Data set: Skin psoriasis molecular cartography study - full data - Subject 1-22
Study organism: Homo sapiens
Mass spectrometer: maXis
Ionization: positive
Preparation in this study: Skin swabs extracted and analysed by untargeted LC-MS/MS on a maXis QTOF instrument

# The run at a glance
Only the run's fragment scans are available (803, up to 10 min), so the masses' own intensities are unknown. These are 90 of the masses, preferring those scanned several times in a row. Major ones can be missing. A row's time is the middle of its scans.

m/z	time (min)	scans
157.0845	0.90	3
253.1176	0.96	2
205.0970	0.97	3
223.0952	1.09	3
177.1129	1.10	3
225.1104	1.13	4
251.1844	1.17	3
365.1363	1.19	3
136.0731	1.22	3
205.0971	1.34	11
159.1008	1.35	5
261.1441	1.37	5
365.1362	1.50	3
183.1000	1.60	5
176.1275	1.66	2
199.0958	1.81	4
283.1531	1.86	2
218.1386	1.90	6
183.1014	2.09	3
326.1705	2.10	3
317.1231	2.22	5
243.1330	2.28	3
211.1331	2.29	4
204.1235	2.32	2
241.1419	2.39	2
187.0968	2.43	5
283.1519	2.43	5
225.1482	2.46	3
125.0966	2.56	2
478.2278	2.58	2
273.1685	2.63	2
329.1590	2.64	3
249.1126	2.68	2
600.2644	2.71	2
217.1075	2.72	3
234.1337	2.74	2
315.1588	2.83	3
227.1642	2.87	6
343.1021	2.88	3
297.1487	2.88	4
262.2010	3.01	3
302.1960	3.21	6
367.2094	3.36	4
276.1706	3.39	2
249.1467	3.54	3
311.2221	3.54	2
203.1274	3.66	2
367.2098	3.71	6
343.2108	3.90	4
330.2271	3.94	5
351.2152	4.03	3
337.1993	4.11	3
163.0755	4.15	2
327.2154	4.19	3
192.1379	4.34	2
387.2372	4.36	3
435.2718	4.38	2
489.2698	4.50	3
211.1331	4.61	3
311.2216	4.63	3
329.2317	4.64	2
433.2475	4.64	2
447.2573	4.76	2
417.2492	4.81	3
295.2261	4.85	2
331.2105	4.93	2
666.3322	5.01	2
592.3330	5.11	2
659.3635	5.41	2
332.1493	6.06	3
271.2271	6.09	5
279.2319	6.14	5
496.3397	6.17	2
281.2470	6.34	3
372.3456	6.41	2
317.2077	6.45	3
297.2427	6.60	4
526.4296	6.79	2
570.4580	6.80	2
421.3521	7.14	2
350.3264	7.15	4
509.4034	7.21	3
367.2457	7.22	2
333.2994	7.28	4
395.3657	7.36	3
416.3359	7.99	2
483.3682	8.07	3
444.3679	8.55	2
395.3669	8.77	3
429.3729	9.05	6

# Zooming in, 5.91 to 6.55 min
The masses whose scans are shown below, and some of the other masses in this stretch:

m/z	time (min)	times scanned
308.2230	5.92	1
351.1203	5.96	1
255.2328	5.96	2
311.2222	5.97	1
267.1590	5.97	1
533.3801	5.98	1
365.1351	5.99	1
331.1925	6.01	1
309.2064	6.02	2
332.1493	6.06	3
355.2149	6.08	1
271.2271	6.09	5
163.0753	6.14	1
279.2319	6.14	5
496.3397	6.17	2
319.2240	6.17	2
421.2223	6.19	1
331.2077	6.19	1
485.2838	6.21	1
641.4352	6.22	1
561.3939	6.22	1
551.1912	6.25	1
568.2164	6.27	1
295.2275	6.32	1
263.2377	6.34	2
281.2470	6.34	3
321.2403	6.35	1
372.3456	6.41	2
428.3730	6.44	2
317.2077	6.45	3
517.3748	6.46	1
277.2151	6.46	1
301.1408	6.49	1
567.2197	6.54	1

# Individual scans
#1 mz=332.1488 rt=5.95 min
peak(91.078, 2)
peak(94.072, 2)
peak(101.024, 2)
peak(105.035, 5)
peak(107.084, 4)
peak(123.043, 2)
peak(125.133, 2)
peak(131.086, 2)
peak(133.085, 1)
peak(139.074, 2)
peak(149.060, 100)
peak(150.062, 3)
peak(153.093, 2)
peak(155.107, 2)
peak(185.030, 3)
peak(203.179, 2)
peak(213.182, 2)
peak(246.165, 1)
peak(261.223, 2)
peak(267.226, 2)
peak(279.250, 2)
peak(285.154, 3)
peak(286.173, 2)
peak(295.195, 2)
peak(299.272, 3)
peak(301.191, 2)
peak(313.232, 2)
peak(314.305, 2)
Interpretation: Composition C18H22NO5+; not identified further. A better scan would help confirm this. Estimated probability 0.96.
Assigned peaks: 149.060 C9H9O2+

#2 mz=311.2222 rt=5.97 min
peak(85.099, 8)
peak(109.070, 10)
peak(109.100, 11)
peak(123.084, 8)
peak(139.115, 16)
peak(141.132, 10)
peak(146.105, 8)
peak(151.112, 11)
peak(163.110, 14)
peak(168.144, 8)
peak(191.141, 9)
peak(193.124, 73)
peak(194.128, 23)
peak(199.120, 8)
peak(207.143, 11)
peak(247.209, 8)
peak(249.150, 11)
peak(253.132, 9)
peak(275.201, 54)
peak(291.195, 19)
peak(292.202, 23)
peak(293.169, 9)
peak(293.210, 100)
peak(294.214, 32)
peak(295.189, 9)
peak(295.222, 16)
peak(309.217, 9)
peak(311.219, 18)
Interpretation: Likely formula C18H30O4 ([M+H]+, ion C18H31O4+).

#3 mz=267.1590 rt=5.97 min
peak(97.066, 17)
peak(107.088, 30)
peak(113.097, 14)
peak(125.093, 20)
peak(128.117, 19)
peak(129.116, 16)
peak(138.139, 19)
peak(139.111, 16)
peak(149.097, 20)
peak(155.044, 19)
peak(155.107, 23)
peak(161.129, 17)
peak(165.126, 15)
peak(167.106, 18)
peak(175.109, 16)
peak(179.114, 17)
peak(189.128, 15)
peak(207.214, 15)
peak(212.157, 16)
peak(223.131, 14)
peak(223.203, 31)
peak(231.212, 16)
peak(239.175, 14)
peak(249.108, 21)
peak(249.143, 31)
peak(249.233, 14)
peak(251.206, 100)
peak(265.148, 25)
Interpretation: Low-mass fragments fit 155.107 C9H15O2+, 149.097 C10H13O+, 128.117 C6H14N3+, 113.097 C7H13O+.

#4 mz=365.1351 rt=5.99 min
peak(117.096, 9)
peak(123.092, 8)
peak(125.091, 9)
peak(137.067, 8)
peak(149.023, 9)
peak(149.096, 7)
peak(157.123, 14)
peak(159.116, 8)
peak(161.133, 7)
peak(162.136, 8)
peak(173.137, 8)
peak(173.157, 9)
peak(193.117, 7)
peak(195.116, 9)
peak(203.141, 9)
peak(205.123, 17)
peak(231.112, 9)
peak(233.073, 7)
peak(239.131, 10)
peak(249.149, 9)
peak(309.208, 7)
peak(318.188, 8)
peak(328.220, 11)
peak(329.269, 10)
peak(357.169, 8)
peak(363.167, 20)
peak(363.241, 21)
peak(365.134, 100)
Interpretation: Best ion formula, uncertain: C20H22NaO5+. A better scan would help confirm this.

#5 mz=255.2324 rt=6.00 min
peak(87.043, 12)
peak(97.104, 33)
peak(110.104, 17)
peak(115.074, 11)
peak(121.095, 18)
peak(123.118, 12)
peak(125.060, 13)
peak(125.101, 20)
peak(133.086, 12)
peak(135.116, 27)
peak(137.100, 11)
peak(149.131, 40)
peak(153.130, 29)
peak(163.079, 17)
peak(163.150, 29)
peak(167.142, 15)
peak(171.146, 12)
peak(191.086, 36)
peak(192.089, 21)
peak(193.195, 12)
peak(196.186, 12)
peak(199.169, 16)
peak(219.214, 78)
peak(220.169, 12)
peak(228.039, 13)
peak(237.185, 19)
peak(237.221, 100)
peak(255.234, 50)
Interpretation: Composition C16H31O2+; not identified further. Some main peaks are unassigned, so the spectrum may be mixed.

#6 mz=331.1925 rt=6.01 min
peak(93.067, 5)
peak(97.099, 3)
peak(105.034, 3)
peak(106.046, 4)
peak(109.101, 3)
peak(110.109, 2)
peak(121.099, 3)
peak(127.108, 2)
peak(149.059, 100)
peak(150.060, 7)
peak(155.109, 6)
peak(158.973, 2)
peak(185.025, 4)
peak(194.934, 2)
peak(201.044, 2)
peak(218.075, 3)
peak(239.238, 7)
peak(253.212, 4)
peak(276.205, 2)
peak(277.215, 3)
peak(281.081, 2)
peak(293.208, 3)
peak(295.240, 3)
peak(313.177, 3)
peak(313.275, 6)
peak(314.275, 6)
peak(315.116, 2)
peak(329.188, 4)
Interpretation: Likely formula C20H26O4 ([M+H]+, ion C20H27O4+). A better scan would help confirm this. Estimated probability 0.80.
Assigned peaks: 149.059 C9H9O2+

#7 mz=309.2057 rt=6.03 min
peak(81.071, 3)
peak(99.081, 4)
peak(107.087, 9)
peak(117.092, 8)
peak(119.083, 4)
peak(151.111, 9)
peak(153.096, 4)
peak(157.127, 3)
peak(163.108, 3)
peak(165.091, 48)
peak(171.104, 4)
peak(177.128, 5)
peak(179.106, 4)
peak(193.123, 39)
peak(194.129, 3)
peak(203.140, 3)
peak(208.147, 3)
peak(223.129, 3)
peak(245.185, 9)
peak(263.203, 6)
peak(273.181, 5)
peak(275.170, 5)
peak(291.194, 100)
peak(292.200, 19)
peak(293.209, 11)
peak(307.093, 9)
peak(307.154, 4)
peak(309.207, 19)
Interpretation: A weak lead: FA 18:4;O2, C18H28O4, [M+H]+. Estimated probability 0.58.
Assigned peaks: 151.111 C10H15O+ | 165.091 C10H13O2+ | 177.128 C12H17O+ | 193.123 C12H17O2+ | 291.194 C18H27O3+ | 309.207 precursor

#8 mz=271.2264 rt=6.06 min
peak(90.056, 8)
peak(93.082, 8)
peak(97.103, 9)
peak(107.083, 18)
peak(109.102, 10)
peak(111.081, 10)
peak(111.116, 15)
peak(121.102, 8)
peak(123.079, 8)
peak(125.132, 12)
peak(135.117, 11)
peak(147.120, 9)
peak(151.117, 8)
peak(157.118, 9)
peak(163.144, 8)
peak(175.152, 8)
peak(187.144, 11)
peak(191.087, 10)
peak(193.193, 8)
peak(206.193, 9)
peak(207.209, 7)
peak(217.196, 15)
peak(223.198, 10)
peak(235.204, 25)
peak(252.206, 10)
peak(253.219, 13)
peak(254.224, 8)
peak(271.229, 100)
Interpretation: Composition C16H31O3+; not identified further.

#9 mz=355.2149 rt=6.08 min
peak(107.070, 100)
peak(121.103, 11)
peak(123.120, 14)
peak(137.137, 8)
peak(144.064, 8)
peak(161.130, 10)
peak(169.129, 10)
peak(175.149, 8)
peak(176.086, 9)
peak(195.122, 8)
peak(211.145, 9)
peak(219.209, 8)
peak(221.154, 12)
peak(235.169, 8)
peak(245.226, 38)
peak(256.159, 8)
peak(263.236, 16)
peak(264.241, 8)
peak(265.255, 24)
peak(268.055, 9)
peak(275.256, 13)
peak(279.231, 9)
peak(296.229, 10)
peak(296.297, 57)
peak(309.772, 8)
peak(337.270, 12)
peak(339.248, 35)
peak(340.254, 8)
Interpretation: Best ion formula, uncertain: C16H35O6S+. A better scan would help confirm this. Some main peaks are unassigned, so the spectrum may be mixed.

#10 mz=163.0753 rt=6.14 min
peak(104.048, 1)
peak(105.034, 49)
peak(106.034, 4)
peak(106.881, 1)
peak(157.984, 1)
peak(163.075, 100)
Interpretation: Likely formula C10H10O2 ([M+H]+, ion C10H11O2+). Estimated probability 0.89.
Assigned peaks: 105.034 C7H5O+ | 163.075 precursor
Ranked candidates for C10H10O2 [M+H]+: 34% Allyl benzoate, C=CCOC(=O)c1ccccc1 | 11% Benzoylacetone, CC(=O)CC(=O)c1ccccc1 | 5% 1-(7-methoxycyclohepta-1,3,4,6-tetraen-1-yl)ethanone, COC1=CC=C=CC=C1C(C)=O | 50% none of these

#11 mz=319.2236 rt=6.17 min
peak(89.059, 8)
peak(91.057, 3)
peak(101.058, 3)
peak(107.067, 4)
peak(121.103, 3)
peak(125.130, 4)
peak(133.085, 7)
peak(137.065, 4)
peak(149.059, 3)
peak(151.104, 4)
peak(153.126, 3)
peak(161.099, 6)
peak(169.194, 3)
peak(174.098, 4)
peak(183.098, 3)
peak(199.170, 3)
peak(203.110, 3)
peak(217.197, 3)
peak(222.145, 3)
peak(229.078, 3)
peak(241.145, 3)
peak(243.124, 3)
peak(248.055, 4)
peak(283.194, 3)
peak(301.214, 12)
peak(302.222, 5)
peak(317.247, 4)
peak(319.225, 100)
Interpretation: Formula candidates: C15H31N2O5+ 0.39. Neutral losses: H2O to 301.214. Low-mass fragments fit 169.194 C12H25+, 89.059 C4H9O2+.

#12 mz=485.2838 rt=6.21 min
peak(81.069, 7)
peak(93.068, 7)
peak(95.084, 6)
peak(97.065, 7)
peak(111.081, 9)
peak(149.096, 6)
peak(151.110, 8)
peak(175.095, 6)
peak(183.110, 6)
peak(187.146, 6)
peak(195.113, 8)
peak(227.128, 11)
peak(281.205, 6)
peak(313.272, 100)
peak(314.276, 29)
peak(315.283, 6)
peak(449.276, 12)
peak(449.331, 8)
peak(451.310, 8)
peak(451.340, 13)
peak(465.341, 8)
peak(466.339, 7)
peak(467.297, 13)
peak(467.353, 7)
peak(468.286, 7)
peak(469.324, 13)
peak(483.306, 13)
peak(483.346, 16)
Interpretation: A weak lead: LPG 16:0, C22H45O9P, [M+H]+. A better scan would help confirm this. Estimated probability 0.66.
Assigned peaks: 81.069 C6H9+ | 97.065 C6H9O+ | 111.081 C7H11O+ | 149.096 C10H13O+ | 175.095 C8H15O4+ | 195.113 C8H20O3P+ | 227.128 C12H19O4+ | 313.272 C19H37O3+

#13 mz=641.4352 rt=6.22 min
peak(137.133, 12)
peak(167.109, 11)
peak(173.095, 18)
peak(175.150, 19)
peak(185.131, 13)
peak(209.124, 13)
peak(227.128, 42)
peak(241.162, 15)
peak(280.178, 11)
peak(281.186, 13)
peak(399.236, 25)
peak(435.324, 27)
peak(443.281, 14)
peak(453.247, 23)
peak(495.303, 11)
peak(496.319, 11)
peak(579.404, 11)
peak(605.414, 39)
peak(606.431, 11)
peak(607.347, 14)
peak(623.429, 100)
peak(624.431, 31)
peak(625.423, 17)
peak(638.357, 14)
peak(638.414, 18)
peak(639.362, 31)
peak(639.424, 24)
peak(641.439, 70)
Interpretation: Neutral losses: 2 H2O to 605.414. Low-mass fragments fit 137.133 C10H17+.

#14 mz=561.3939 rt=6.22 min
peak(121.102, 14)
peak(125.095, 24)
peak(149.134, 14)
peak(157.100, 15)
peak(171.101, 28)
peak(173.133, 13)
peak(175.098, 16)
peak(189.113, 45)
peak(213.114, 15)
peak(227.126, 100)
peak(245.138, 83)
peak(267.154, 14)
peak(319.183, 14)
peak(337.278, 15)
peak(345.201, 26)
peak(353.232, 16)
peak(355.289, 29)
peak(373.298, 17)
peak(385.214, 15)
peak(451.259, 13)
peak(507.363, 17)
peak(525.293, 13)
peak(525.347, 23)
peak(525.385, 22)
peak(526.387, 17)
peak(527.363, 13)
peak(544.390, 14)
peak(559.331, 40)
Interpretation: Neutral losses: 3 H2O to 507.363. Low-mass fragments fit 173.133 C13H17+, 121.102 C9H13+.

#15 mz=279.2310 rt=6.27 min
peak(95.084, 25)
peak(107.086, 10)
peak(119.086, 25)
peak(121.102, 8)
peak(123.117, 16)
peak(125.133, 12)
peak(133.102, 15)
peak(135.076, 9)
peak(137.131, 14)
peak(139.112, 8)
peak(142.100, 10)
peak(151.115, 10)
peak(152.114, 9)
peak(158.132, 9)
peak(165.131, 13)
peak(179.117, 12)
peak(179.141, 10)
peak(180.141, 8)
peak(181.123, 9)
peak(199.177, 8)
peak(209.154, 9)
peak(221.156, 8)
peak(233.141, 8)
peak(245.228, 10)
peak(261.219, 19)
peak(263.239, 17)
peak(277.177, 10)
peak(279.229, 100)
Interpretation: Low-mass fragments fit 139.112 C9H15O+, 133.102 C10H13+, 125.133 C9H17+, 123.117 C9H15+, 121.102 C9H13+, 119.086 C9H11+, 107.086 C8H11+.

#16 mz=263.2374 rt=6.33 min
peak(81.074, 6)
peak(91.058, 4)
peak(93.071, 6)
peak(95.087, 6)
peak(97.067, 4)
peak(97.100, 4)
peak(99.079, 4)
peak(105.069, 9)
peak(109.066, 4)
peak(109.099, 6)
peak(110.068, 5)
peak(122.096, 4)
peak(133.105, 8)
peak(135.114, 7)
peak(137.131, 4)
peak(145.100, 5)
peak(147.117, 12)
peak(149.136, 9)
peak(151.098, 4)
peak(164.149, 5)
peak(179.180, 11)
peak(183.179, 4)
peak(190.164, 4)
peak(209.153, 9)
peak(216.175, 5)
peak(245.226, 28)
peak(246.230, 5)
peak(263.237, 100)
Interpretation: Composition C18H31O+; not identified further.

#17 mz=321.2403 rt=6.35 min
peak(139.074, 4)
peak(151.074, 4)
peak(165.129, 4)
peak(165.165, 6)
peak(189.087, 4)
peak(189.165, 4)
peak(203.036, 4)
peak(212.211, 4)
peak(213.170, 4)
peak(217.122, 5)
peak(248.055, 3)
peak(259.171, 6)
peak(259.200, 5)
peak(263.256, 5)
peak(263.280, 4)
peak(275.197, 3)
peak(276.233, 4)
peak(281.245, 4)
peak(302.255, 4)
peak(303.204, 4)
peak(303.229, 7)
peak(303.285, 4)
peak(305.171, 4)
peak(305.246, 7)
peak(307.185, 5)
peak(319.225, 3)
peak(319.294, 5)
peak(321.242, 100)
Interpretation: Best ion formula, uncertain: C20H33O3+. A better scan would help confirm this.

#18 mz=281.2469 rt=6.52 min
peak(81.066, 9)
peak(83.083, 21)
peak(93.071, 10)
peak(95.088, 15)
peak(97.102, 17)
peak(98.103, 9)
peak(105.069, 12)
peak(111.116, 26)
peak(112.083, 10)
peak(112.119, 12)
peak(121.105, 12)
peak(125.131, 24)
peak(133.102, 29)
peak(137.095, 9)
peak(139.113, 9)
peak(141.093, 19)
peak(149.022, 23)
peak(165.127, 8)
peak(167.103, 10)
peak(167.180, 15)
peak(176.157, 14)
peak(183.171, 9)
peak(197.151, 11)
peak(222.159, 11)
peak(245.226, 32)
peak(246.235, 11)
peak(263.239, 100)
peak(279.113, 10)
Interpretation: Composition C18H33O2+; not identified further. A better scan would help confirm this.

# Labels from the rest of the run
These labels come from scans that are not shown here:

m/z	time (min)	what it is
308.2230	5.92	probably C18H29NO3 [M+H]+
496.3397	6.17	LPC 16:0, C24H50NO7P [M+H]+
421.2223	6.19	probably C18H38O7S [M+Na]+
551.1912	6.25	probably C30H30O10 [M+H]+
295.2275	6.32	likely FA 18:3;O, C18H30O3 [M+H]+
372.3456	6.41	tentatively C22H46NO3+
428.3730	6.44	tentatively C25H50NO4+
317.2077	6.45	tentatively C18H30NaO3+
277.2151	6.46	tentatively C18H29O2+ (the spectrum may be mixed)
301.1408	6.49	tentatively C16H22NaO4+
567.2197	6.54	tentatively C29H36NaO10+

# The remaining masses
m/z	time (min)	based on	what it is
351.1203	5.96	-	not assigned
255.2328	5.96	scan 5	probably C16H31O2+ (the spectrum may be mixed)
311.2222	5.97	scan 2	probably C18H30O4 [M+H]+
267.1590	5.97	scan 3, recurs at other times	not assigned (perhaps background, or a peak's tail)
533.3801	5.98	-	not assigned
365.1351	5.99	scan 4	tentatively C20H22NaO5+
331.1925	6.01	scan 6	probably C20H26O4 [M+H]+
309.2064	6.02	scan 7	tentatively FA 18:4;O2, C18H28O4 [M+H]+
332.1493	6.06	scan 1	probably C18H22NO5+
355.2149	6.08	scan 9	tentatively C16H35O6S+ (the spectrum may be mixed)
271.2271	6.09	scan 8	probably C16H31O3+
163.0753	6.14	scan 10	probably C10H10O2 [M+H]+
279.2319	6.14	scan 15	not assigned
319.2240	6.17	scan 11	not assigned
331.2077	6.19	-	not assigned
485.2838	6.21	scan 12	tentatively LPG 16:0, C22H45O9P [M+H]+
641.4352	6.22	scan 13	not assigned
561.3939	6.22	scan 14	not assigned
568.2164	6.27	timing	probably [M+NH4]+ of the molecule that gives 551.1912 (C30H30O10)
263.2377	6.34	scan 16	probably C18H31O+
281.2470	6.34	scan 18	probably C18H33O2+
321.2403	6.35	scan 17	tentatively C20H33O3+
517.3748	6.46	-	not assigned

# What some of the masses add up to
- At 6.25 min, 2 masses probably come from one molecule, C30H30O10: 551.1912 [M+H]+ and 568.2164 [M+NH4]+.